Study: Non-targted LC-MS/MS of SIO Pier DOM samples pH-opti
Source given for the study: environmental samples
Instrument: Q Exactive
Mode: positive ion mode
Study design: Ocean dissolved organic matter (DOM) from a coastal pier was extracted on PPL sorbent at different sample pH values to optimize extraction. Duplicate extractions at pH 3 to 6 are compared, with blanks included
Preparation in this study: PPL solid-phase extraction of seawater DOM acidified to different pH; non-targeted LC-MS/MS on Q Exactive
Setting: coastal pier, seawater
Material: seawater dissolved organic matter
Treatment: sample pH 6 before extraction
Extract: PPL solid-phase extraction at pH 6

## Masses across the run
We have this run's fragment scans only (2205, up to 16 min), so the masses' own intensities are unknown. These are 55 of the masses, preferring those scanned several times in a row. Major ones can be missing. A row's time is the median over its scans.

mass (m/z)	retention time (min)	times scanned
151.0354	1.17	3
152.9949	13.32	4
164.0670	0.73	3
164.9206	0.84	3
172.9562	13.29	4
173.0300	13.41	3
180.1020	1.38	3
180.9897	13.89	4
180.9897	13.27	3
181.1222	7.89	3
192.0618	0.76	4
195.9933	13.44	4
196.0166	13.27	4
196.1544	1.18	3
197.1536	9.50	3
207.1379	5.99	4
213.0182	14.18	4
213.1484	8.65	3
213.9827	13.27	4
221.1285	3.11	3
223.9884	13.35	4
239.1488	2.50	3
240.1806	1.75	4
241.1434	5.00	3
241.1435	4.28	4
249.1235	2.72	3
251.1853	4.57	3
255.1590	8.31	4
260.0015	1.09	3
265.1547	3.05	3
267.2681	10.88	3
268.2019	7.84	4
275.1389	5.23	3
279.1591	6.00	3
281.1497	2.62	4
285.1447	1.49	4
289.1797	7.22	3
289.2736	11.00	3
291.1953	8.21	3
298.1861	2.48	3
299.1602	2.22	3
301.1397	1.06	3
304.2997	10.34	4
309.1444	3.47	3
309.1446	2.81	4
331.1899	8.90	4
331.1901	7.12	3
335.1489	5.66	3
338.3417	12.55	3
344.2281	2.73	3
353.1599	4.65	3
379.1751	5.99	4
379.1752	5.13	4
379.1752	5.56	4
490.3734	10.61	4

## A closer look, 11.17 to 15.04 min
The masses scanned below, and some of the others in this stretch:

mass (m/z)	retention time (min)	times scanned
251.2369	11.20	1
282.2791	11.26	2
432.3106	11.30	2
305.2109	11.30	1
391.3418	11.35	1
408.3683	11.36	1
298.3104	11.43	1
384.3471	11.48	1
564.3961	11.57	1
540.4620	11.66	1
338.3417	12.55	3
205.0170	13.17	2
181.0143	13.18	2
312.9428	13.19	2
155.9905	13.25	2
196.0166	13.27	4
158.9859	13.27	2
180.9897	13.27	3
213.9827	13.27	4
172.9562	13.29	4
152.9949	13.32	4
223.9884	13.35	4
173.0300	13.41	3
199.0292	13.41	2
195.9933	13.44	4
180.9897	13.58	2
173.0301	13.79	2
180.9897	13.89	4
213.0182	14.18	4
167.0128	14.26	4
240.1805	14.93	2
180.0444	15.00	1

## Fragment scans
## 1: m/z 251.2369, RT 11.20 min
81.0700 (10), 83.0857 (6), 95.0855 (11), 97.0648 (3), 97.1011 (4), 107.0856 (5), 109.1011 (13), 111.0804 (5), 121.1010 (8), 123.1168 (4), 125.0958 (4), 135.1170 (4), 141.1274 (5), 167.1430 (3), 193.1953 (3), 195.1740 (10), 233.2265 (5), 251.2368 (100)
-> Ion C17H31O+, likely [M+H]+ of C17H30O; structure open.
Peak formulas, by exact mass:
251.2368: C17H31O+ (precursor)
233.2265: C17H29+ (H2O lost)
195.1740: C13H23O+ (C4H8 lost)
193.1953: C14H25+ (C3H6O lost)
167.1430: C11H19O+ (C6H12 lost)
141.1274: C9H17O+ (C8H14 lost)
135.1170: C10H15+ (C7H16O lost)
125.0958: C8H13O+ (C9H18 lost)
123.1168: C9H15+ (C8H16O lost)
121.1010: C9H13+ (C8H18O lost)
111.0804: C7H11O+ (C10H20 lost)
109.1011: C8H13+ (C9H18O lost)
107.0856: C8H11+ (C9H20O lost)
97.1011: C7H13+ (C10H18O lost)
97.0648: C6H9O+ (C11H22 lost)
95.0855: C7H11+ (C10H20O lost)
83.0857: C6H11+ (C11H20O lost)
81.0700: C6H9+ (C11H22O lost)
Ranked candidates for C17H30O [M+H]+:
26% 5,5-dimethyl-3-nonylcyclohex-2-en-1-one, CCCCCCCCCC1=CC(=O)CC(C)(C)C1
74% other

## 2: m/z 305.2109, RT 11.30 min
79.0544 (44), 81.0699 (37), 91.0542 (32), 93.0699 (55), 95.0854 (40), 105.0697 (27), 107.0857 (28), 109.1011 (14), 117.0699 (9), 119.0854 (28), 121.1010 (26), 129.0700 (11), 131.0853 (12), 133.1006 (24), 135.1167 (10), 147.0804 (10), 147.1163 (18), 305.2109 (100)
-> Ion formula C19H29O3+; adduct and structure open.
Peak formulas, by exact mass:
305.2109: C19H29O3+ (precursor)
147.1163: C11H15+ (C8H14O3 lost)
147.0804: C10H11O+ (C9H18O2 lost)
135.1167: C10H15+ (C9H14O3 lost)
133.1006: C10H13+ (C9H16O3 lost)
131.0853: C10H11+ (C9H18O3 lost)
129.0700: C10H9+ (C9H20O3 lost)
121.1010: C9H13+ (C10H16O3 lost)
119.0854: C9H11+ (C10H18O3 lost)
117.0699: C9H9+ (C10H20O3 lost)
109.1011: C8H13+ (C11H16O3 lost)
107.0857: C8H11+ (C11H18O3 lost)
105.0697: C8H9+
95.0854: C7H11+
93.0699: C7H9+
91.0542: C7H7+
81.0699: C6H9+
79.0544: C6H7+

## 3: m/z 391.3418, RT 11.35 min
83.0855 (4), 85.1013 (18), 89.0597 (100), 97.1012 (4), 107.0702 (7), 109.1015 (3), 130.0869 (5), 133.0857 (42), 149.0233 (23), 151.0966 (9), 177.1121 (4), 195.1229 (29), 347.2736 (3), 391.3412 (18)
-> Ion formula C22H47O5+; adduct and structure open.
Peak formulas, by exact mass:
391.3412: C22H47O5+ (precursor)
195.1229: C8H19O5+ (C14H28 lost)
151.0966: C6H15O4+
107.0702: C4H11O3+
85.1013: C6H13+

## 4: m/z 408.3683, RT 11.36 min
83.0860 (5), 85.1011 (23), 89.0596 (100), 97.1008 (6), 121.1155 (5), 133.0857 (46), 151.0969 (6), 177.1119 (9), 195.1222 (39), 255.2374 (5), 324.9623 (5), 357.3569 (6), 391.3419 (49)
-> [M+NH4]+ of C22H46O5; a weak lead is 2-[2-[2-(2-tetradecoxyethoxy)ethoxy]ethoxy]ethanol, CCCCCCCCCCCCCCOCCOCCOCCOCCO or something close to it. Class: Organooxygen compounds.
Peak formulas, by exact mass:
391.3419: C22H47O5+ (NH3 lost)
195.1222: C8H19O5+
151.0969: C6H15O4+
97.1008: C7H13+
85.1011: C6H13+
83.0860: C6H11+

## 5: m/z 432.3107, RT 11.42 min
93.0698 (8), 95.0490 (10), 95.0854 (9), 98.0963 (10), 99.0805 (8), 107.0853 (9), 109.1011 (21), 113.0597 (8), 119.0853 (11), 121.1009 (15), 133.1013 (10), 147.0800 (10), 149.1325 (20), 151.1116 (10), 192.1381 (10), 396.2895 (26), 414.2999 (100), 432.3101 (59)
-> Ion formula C26H42NO4+; adduct and structure open.
Peak formulas, by exact mass:
432.3101: C26H42NO4+ (precursor)
414.2999: C26H40NO3+ (H2O lost)
396.2895: C26H38NO2+ (2 H2O lost)
192.1381: C12H18NO+
151.1116: C10H15O+
149.1325: C11H17+
147.0800: C10H11O+
133.1013: C10H13+
121.1009: C9H13+
119.0853: C9H11+
113.0597: C6H9O2+
109.1011: C8H13+
107.0853: C8H11+
99.0805: C6H11O+
98.0963: C6H12N+
95.0854: C7H11+
95.0490: C6H7O+
93.0698: C7H9+

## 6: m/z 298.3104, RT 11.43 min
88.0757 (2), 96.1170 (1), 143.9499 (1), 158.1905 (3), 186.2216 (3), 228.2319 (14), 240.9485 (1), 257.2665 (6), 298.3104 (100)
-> Ion C19H40NO+, likely [M+H]+ of C19H39NO; structure open.
Peak formulas, by exact mass:
298.3104: C19H40NO+ (precursor)
228.2319: C14H30NO+ (C5H10 lost)
186.2216: C12H28N+ (C7H12O lost)
158.1905: C10H24N+ (C9H16O lost)
88.0757: C4H10NO+
Ranked candidates for C19H39NO [M+H]+:
14% amylamine-C14:0, CCCCCCCCCCCCCC(=O)NCCCCC
86% other

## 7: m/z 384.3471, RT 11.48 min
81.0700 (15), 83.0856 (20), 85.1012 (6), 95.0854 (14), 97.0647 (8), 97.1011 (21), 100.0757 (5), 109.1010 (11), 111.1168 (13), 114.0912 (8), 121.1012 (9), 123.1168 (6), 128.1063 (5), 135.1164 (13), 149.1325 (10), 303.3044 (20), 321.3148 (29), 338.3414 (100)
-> Ion C23H46NO3+, likely [M+H]+ of C23H45NO3; structure open.
Peak formulas, by exact mass:
338.3414: C22H44NO+ (CH2O2 lost)
321.3148: C22H41O+ (CH5NO2 lost)
303.3044: C22H39+
149.1325: C11H17+
135.1164: C10H15+
128.1063: C7H14NO+
123.1168: C9H15+
121.1012: C9H13+
114.0912: C6H12NO+
111.1168: C8H15+
109.1010: C8H13+
100.0757: C5H10NO+
97.1011: C7H13+
97.0647: C6H9O+
95.0854: C7H11+
85.1012: C6H13+
83.0856: C6H11+
81.0700: C6H9+
Ranked candidates for C23H45NO3 [M+H]+:
14% 23-amino-23-oxotricosanoic acid, NC(=O)CCCCCCCCCCCCCCCCCCCCCC(=O)O
86% other

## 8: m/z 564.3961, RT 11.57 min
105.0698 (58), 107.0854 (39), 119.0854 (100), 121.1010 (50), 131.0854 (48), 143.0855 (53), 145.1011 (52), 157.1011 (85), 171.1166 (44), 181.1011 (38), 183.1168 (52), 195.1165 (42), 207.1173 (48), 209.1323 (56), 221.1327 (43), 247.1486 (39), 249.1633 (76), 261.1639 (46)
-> Low-mass fragments fit 171.1166 C13H15+, 157.1011 C12H13+, 145.1011 C11H13+, 143.0855 C11H11+, 131.0854 C10H11+, 121.1010 C9H13+, 119.0854 C9H11+, 107.0854 C8H11+, 105.0698 C8H9+. Formula candidates: C36H55NO2P+ 0.11. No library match.

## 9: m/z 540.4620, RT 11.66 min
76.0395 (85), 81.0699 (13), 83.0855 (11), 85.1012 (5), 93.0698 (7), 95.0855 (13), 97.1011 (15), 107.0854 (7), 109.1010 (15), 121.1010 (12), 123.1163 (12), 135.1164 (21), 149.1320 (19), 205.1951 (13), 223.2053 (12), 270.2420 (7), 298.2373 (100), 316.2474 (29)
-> Ion formula C32H62NO5+; adduct and structure open. Class: Carboxylic acids and derivatives.
Peak formulas, by exact mass:
316.2474: C17H34NO4+
298.2373: C17H32NO3+
270.2420: C16H32NO2+
223.2053: C15H27O+
205.1951: C15H25+
149.1320: C11H17+
135.1164: C10H15+
123.1163: C9H15+
121.1010: C9H13+
109.1010: C8H13+
107.0854: C8H11+
97.1011: C7H13+
95.0855: C7H11+
93.0698: C7H9+
85.1012: C6H13+
83.0855: C6H11+
81.0699: C6H9+
76.0395: C2H6NO2+

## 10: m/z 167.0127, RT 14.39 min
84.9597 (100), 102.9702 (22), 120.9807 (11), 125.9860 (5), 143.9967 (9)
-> Reads as inorganic or metal-containing ion.

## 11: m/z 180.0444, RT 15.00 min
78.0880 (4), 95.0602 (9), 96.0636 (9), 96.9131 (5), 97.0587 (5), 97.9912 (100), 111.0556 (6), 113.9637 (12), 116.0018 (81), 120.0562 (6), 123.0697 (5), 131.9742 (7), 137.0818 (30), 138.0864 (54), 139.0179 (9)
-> Probably not a sample metabolite as such: calcium adduct ion, CaC6H10N3O+. This scan alone may not settle the call.

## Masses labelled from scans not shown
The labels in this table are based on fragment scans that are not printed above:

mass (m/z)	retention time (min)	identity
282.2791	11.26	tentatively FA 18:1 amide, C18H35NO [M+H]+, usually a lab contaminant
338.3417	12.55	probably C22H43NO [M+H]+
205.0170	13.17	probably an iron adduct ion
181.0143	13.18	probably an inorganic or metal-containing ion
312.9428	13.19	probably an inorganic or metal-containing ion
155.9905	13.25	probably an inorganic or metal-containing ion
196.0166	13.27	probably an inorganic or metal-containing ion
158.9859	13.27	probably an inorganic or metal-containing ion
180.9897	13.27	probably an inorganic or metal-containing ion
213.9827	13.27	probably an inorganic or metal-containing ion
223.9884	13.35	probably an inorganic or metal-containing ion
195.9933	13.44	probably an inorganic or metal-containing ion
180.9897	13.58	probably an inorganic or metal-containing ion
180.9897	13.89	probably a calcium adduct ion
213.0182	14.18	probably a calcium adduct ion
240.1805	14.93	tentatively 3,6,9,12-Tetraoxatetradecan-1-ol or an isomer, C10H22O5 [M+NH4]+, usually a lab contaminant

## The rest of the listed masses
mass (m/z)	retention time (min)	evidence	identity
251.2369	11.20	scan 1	probably C17H30O [M+H]+
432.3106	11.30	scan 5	C26H42NO4+
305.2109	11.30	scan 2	C19H29O3+
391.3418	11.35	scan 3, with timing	probably [M+H]+ of the molecule that gives 408.3683 (C22H46O5), usually a lab contaminant
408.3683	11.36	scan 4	tentatively 2-[2-[2-(2-tetradecoxyethoxy)ethoxy]ethoxy]ethanol or an isomer, C22H46O5 [M+NH4]+, usually a lab contaminant
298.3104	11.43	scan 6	probably C19H39NO [M+H]+
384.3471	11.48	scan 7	probably C23H45NO3 [M+H]+
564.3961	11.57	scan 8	unlabelled
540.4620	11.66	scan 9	C32H62NO5+
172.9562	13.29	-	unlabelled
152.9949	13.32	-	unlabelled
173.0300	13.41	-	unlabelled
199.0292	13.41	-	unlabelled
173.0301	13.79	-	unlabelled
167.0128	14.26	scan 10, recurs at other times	probably an inorganic or metal-containing ion (perhaps background, or a peak's tail)
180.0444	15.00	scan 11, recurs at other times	probably a calcium adduct ion (perhaps background, or a peak's tail)

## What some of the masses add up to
- At 11.36 min, 2 masses probably come from one molecule, tentatively 2-[2-[2-(2-tetradecoxyethoxy)ethoxy]ethoxy]ethanol or an isomer (C22H46O5), usually a lab contaminant: 408.3683 [M+NH4]+ and 391.3418 [M+H]+.